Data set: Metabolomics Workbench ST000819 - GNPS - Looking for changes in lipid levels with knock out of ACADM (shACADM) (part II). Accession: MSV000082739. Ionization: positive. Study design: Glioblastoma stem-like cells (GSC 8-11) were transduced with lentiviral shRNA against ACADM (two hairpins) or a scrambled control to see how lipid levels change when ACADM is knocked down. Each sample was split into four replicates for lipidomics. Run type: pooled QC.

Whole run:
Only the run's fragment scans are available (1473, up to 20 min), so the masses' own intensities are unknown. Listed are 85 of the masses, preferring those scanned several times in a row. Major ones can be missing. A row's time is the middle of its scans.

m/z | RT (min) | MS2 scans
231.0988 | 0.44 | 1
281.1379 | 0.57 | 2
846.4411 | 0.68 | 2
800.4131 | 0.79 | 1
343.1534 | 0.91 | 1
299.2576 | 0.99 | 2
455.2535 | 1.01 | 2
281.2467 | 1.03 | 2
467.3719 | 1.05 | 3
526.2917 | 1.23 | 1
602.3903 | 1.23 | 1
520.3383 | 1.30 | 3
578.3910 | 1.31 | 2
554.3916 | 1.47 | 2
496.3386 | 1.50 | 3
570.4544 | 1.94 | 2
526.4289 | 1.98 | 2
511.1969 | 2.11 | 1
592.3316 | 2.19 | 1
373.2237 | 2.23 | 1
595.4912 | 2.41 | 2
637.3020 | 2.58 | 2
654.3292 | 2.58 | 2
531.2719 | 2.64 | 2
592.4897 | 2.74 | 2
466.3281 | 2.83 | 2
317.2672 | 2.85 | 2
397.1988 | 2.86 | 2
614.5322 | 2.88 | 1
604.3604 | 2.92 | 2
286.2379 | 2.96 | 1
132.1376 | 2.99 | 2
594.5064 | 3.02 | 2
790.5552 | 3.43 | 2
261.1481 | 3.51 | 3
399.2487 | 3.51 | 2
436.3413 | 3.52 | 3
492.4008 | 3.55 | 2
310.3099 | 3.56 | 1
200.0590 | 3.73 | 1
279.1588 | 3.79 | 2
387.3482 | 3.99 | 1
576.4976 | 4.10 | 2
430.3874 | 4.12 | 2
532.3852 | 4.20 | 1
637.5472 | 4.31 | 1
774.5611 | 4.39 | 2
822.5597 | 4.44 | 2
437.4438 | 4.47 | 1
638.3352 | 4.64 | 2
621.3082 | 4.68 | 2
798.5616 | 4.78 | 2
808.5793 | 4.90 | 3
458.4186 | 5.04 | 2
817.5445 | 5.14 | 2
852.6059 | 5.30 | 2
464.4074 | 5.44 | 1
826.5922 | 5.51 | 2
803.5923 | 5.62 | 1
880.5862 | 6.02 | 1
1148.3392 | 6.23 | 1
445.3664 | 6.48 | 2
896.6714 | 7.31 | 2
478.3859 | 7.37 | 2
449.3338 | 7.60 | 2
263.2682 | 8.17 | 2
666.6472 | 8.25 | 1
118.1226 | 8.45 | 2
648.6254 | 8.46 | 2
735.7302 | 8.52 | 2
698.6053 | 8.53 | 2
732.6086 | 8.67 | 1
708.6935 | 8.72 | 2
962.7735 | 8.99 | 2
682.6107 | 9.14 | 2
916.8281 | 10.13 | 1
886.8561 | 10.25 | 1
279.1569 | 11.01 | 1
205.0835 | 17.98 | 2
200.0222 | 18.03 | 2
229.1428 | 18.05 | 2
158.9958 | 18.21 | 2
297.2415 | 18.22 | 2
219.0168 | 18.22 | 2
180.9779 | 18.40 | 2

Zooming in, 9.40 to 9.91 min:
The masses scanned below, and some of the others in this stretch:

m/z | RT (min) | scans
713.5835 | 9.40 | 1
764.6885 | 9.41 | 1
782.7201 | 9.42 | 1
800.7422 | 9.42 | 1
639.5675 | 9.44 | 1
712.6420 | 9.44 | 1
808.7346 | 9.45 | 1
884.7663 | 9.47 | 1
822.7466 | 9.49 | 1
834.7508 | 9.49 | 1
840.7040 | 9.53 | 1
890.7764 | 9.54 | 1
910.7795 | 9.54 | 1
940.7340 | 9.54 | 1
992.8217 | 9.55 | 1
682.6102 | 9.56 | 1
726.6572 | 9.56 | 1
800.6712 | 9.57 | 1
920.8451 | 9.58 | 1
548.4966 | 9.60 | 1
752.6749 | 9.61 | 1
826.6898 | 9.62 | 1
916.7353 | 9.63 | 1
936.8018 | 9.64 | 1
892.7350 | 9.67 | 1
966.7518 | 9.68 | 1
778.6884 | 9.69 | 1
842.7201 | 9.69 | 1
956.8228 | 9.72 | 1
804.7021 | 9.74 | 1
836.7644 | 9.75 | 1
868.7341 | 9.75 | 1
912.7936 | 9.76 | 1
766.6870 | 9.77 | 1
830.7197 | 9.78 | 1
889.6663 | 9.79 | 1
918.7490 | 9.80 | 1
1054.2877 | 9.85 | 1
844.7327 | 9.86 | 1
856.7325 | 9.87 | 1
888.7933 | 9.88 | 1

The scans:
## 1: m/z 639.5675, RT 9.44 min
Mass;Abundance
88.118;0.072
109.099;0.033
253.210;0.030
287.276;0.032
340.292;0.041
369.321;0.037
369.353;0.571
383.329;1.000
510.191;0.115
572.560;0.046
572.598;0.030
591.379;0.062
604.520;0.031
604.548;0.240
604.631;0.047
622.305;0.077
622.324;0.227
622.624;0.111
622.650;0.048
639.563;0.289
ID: Ion formula probably C43H75O3+. Another ion of the same compound would help confirm this. Estimated probability 0.75.
Peak formulas, by exact mass: 369.353 C27H45+; 383.329 C27H43O+

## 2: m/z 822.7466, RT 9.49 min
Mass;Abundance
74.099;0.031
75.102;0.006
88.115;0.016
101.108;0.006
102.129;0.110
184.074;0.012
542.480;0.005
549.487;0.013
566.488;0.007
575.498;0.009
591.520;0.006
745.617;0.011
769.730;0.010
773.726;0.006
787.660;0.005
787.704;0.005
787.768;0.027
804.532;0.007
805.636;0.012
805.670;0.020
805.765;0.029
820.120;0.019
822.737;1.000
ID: Fragments with one fitting formula: 102.129 C6H16N+, 101.108 C5H13N2+.

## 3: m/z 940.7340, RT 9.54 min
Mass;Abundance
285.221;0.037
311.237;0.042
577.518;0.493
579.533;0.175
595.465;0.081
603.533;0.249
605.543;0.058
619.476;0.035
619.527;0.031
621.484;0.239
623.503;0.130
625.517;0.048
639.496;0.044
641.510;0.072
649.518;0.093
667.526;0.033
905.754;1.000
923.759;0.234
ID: The ion is C61H98NO6+. Estimated probability 0.93. Class: Glycerolipids.
Peak formulas, by exact mass: 311.237 C22H31O+; 577.518 C37H69O4+; 579.533 C37H71O4+; 603.533 C39H71O4+; 621.484 C41H65O4+; 623.503 C41H67O4+; 625.517 C41H69O4+; 639.496 C41H67O5+; 641.510 C41H69O5+; 649.518 C43H69O4+

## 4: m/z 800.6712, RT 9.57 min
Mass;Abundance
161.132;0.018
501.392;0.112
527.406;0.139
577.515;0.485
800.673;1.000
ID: Ion formula probably C50H90NO6+.

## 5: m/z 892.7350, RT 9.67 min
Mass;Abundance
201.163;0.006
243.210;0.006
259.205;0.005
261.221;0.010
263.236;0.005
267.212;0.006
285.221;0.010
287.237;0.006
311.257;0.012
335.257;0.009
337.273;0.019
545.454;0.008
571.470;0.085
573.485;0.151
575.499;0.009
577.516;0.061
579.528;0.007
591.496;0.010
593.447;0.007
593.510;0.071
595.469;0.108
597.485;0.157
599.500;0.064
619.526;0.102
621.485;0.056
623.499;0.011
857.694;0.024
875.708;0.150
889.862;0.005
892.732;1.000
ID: Lipid: TG 54:8 (C57H94O6, [M+NH4]+).
Peak formulas, by exact mass: 261.221 C18H29O+; 285.221 C20H29O+; 311.257 C19H35O3+; 335.257 C21H35O3+; 337.273 C21H37O3+; 545.454 C35H61O4+; 571.470 C37H63O4+; 573.485 C37H65O4+; 577.516 C37H69O4+; 591.496 C37H67O5+; 595.469 C39H63O4+; 597.485 C39H65O4+; 599.500 C39H67O4+; 619.526 C39H71O5+; 621.485 C41H65O4+; 623.499 C41H67O4+; 875.708 C57H95O6+ loss of NH3; 892.732 C57H98NO6+ (precursor)

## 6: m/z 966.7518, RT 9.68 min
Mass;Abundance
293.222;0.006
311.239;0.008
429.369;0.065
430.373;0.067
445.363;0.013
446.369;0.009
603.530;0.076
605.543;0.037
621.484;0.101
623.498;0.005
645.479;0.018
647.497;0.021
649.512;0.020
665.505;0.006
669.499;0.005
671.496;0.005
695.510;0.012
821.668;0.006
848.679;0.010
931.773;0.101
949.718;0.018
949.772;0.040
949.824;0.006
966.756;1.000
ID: Precursor ion composition C63H100NO6+; no structure assigned.
Peak formulas, by exact mass: 311.239 C22H31O+; 605.543 C38H71NO4+•; 621.484 C41H65O4+; 645.479 C42H63NO4+•; 695.510 C43H69NO6+•; 821.668 C53H89O6+ loss of C10H11N; 848.679 C54H90NO6+ loss of C9H10; 966.756 C63H100NO6+ (precursor)

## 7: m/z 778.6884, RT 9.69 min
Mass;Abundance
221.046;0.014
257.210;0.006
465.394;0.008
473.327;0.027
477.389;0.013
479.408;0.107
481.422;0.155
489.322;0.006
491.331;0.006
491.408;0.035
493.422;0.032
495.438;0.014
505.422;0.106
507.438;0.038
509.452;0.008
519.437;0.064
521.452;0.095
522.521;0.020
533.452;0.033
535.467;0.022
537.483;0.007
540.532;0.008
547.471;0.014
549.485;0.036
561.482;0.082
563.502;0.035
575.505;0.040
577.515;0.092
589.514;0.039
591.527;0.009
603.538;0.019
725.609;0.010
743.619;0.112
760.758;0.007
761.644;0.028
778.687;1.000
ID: triacylglycerol; TG 45:2; C48H88O6; [M+NH4]+.
Peak formulas, by exact mass: 465.394 C29H53O4+; 479.408 C30H55O4+; 481.422 C30H57O4+; 491.408 C31H55O4+; 493.422 C31H57O4+; 495.438 C31H59O4+; 505.422 C32H57O4+; 507.438 C32H59O4+; 519.437 C33H59O4+; 522.521 C34H68NO2+; 540.532 C34H70NO3+; 547.471 C35H63O4+; 549.485 C35H65O4+; 563.502 C36H67O4+; 575.505 C37H67O4+; 577.515 C37H69O4+; 603.538 C39H71O4+ loss of C9H21NO2; 778.687 C48H92NO6+ (precursor)

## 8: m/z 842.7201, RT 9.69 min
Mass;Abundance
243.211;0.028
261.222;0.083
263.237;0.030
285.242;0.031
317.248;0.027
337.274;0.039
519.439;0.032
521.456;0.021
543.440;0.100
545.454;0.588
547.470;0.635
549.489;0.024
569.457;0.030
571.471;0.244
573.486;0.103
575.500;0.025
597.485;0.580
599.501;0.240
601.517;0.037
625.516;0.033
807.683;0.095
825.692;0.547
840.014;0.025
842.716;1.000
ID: Level 3: TG 50:5 | C53H92O6 | [M+NH4]+.
Peak formulas, by exact mass: 243.211 C18H27+; 261.222 C18H29O+; 263.237 C18H31O+; 285.242 C17H33O3+; 317.248 C21H33O2+; 337.274 C21H37O3+; 519.439 C33H59O4+; 543.440 C35H59O4+; 545.454 C35H61O4+; 547.470 C35H63O4+; 569.457 C37H61O4+; 571.471 C37H63O4+; 573.486 C37H65O4+; 597.485 C39H65O4+; 599.501 C39H67O4+; 601.517 C39H69O4+; 625.516 C41H69O4+; 807.683 C53H91O5+ loss of H2O + NH3; 825.692 C53H93O6+ loss of NH3; 842.716 C53H96NO6+ (precursor)

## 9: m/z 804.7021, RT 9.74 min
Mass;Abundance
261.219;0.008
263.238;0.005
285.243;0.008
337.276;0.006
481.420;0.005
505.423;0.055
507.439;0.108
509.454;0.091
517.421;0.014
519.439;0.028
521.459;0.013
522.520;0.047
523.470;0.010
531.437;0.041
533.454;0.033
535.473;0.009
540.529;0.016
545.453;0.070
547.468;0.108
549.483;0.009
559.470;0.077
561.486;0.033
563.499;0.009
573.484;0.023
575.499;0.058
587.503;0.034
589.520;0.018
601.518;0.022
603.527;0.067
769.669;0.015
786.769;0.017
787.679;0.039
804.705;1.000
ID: The ion is C50H94NO6+. Estimated probability 0.98. Class: Glycerolipids.
Peak formulas, by exact mass: 263.238 C18H31O+; 285.243 C17H33O3+; 505.423 C32H57O4+; 507.439 C32H59O4+; 509.454 C32H61O4+; 519.439 C33H59O4+; 521.459 C33H61O4+; 522.520 C38H66+•; 523.470 C33H63O4+; 533.454 C34H61O4+; 535.473 C34H63O4+; 540.529 C38H68O+•; 545.453 C35H61O4+; 559.470 C36H63O4+; 561.486 C36H65O4+; 573.484 C37H65O4+; 587.503 C38H67O4+; 589.520 C38H69O4+; 601.518 C39H69O4+; 603.527 C38H69NO4+•; 769.669 C50H89O5+ loss of H2O + NH3; 787.679 C50H91O6+ loss of NH3; 804.705 C50H94NO6+ (precursor)

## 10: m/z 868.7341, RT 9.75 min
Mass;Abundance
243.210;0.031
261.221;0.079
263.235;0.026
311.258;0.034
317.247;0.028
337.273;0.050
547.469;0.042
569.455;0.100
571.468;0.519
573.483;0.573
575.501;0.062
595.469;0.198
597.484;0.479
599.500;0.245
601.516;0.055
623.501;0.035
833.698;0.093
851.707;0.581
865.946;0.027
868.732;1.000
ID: Level 3: TG 52:6 | C55H94O6 | [M+NH4]+.
Peak formulas, by exact mass: 243.210 C18H27+; 261.221 C18H29O+; 263.235 C18H31O+; 311.258 C19H35O3+; 317.247 C21H33O2+; 337.273 C21H37O3+; 547.469 C35H63O4+; 569.455 C37H61O4+; 575.501 C37H67O4+; 595.469 C39H63O4+; 599.500 C39H67O4+; 601.516 C39H69O4+; 623.501 C41H67O4+; 833.698 C55H93O5+ loss of H2O + NH3; 851.707 C55H95O6+ loss of NH3; 868.732 C55H98NO6+ (precursor)

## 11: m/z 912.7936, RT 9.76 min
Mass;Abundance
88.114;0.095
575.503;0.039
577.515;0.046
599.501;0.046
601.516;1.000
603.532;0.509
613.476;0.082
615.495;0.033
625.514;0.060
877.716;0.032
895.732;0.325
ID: Lipid: TG 55:5 (C58H102O6, [M+NH4]+).
Peak formulas, by exact mass: 599.501 C39H67O4+; 601.516 C39H69O4+; 603.532 C39H71O4+

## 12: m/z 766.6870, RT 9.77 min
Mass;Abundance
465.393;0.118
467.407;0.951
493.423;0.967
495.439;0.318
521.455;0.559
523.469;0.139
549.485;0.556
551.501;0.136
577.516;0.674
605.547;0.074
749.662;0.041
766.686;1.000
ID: Level 3: TG 44:1 | C47H88O6 | [M+NH4]+.
Peak formulas, by exact mass: 465.393 C29H53O4+; 467.407 C29H55O4+; 493.423 C31H57O4+; 495.439 C31H59O4+; 521.455 C33H61O4+; 523.469 C33H63O4+; 549.485 C35H65O4+; 551.501 C35H67O4+; 577.516 C37H69O4+ loss of C10H23NO2; 605.547 C39H73O4+ loss of C8H19NO2; 749.662 C47H89O6+ loss of NH3; 766.686 C47H92NO6+ (precursor)

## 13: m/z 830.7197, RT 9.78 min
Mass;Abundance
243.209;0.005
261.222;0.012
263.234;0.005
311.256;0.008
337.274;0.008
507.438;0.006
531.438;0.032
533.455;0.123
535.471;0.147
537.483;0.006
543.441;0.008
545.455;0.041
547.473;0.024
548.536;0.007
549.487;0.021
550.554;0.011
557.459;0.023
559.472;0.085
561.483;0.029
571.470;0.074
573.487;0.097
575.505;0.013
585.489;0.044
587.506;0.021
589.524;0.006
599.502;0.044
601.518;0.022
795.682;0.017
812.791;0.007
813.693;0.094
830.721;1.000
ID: Lipid: TG 49:4 (C52H92O6, [M+NH4]+).
Peak formulas, by exact mass: 261.222 C18H29O+; 337.274 C21H37O3+; 531.438 C34H59O4+; 533.455 C34H61O4+; 535.471 C34H63O4+; 543.441 C35H59O4+; 545.455 C35H61O4+; 547.473 C35H63O4+; 549.487 C35H65O4+; 550.554 C36H72NO2+; 557.459 C36H61O4+; 559.472 C36H63O4+; 571.470 C37H63O4+; 573.487 C37H65O4+; 575.505 C37H67O4+; 585.489 C38H65O4+; 587.506 C38H67O4+; 589.524 C38H69O4+; 599.502 C39H67O4+; 601.518 C39H69O4+; 795.682 C52H91O5+ loss of H2O + NH3; 813.693 C52H93O6+ loss of NH3; 830.721 C52H96NO6+ (precursor)

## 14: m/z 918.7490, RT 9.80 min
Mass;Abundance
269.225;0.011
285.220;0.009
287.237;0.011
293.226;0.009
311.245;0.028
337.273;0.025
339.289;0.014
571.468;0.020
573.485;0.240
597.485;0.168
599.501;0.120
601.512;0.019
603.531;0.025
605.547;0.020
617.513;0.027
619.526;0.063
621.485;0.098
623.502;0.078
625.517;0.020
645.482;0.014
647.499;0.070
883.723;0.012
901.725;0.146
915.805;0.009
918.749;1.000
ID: triacylglycerol; TG 56:9; C59H96O6; [M+NH4]+.
Peak formulas, by exact mass: 269.225 C20H29+; 287.237 C20H31O+; 337.273 C21H37O3+; 339.289 C21H39O3+; 571.468 C37H63O4+; 573.485 C37H65O4+; 597.485 C39H65O4+; 599.501 C39H67O4+; 603.531 C39H71O4+; 605.547 C39H73O4+; 617.513 C39H69O5+; 619.526 C39H71O5+; 621.485 C41H65O4+; 623.502 C41H67O4+; 625.517 C41H69O4+; 647.499 C43H67O4+; 883.723 C59H95O5+ loss of H2O + NH3; 901.725 C59H97O6+ loss of NH3; 918.749 C59H100NO6+ (precursor)

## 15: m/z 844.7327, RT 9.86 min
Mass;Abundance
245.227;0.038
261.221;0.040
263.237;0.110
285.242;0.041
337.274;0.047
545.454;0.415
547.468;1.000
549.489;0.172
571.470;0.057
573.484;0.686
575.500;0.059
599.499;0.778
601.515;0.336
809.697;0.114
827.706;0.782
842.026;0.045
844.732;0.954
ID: Precursor ion composition C53H98NO6+; no structure assigned.
Peak formulas, by exact mass: 261.221 C18H29O+; 263.237 C18H31O+; 285.242 C17H33O3+; 337.274 C21H37O3+; 545.454 C35H61O4+; 549.489 C35H65O4+; 571.470 C37H63O4+; 575.500 C37H67O4+; 601.515 C39H69O4+; 809.697 C53H93O5+ loss of H2O + NH3; 844.732 C53H98NO6+ (precursor)

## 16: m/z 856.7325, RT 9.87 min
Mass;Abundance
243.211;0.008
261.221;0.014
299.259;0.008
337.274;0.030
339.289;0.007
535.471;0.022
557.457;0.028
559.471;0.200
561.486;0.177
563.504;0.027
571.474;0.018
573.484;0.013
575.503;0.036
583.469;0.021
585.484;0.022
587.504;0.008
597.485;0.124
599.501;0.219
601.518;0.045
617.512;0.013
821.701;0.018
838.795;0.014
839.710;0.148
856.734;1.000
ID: triacylglycerol; TG 51:5; C54H94O6; [M+NH4]+.
Peak formulas, by exact mass: 261.221 C18H29O+; 337.274 C21H37O3+; 535.471 C34H63O4+; 557.457 C36H61O4+; 559.471 C36H63O4+; 561.486 C36H65O4+; 563.504 C36H67O4+; 571.474 C37H63O4+; 573.484 C37H65O4+; 575.503 C37H67O4+; 583.469 C38H63O4+; 585.484 C38H65O4+; 597.485 C39H65O4+; 599.501 C39H67O4+; 601.518 C39H69O4+; 617.512 C39H69O5+; 821.701 C54H93O5+ loss of H2O + NH3; 839.710 C54H95O6+ loss of NH3; 856.734 C54H98NO6+ (precursor)

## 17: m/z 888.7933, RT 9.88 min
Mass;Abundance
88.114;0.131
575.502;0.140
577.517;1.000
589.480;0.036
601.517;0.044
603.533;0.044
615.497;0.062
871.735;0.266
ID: C56H106NO6+; most likely C56H102O6 as [M+NH4]+. No structure assigned. Estimated probability 0.91.
Peak formulas, by exact mass: 575.502 C37H67O4+; 577.517 C37H69O4+; 601.517 C39H69O4+; 603.533 C39H71O4+

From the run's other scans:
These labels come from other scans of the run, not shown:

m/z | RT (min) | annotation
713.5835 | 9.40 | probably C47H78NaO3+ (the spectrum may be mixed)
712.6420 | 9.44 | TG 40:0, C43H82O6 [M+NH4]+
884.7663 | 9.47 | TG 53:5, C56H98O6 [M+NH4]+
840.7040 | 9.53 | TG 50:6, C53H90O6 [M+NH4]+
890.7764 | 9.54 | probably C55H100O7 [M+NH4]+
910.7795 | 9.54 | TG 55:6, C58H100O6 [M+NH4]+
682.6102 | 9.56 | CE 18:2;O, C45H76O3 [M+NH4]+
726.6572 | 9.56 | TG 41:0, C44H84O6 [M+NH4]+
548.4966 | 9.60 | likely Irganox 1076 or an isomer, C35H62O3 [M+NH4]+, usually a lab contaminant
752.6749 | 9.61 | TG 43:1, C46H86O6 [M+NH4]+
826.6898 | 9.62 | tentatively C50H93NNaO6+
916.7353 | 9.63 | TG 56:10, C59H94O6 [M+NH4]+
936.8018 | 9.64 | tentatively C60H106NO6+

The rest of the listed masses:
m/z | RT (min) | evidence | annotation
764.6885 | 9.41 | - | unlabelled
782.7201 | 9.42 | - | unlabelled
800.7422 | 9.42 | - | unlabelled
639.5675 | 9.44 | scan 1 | tentatively C43H75O3+
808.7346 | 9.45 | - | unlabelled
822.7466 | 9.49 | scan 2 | unlabelled
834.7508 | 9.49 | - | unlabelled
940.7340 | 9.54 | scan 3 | C61H98NO6+
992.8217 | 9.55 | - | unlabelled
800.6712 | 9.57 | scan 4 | tentatively C50H90NO6+
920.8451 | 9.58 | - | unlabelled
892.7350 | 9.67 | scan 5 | TG 54:8, C57H94O6 [M+NH4]+
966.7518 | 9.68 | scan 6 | C63H100NO6+
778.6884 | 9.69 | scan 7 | TG 45:2, C48H88O6 [M+NH4]+
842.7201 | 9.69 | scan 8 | TG 50:5, C53H92O6 [M+NH4]+
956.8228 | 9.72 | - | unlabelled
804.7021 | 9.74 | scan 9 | C50H94NO6+
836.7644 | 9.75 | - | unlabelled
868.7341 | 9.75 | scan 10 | TG 52:6, C55H94O6 [M+NH4]+
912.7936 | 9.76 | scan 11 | TG 55:5, C58H102O6 [M+NH4]+
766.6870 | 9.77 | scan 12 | TG 44:1, C47H88O6 [M+NH4]+
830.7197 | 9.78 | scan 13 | TG 49:4, C52H92O6 [M+NH4]+
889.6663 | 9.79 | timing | probably [M+K]+ of the molecule that gives 868.7341 (TG 52:6)
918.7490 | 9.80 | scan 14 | TG 56:9, C59H96O6 [M+NH4]+
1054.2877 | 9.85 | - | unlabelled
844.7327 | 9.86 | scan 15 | C53H98NO6+
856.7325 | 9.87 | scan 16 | TG 51:5, C54H94O6 [M+NH4]+
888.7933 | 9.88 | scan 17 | probably C56H102O6 [M+NH4]+

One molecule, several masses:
- At 9.75 min, 2 masses probably come from one molecule, TG 52:6 (C55H94O6): 868.7341 [M+NH4]+ and 889.6663 [M+K]+.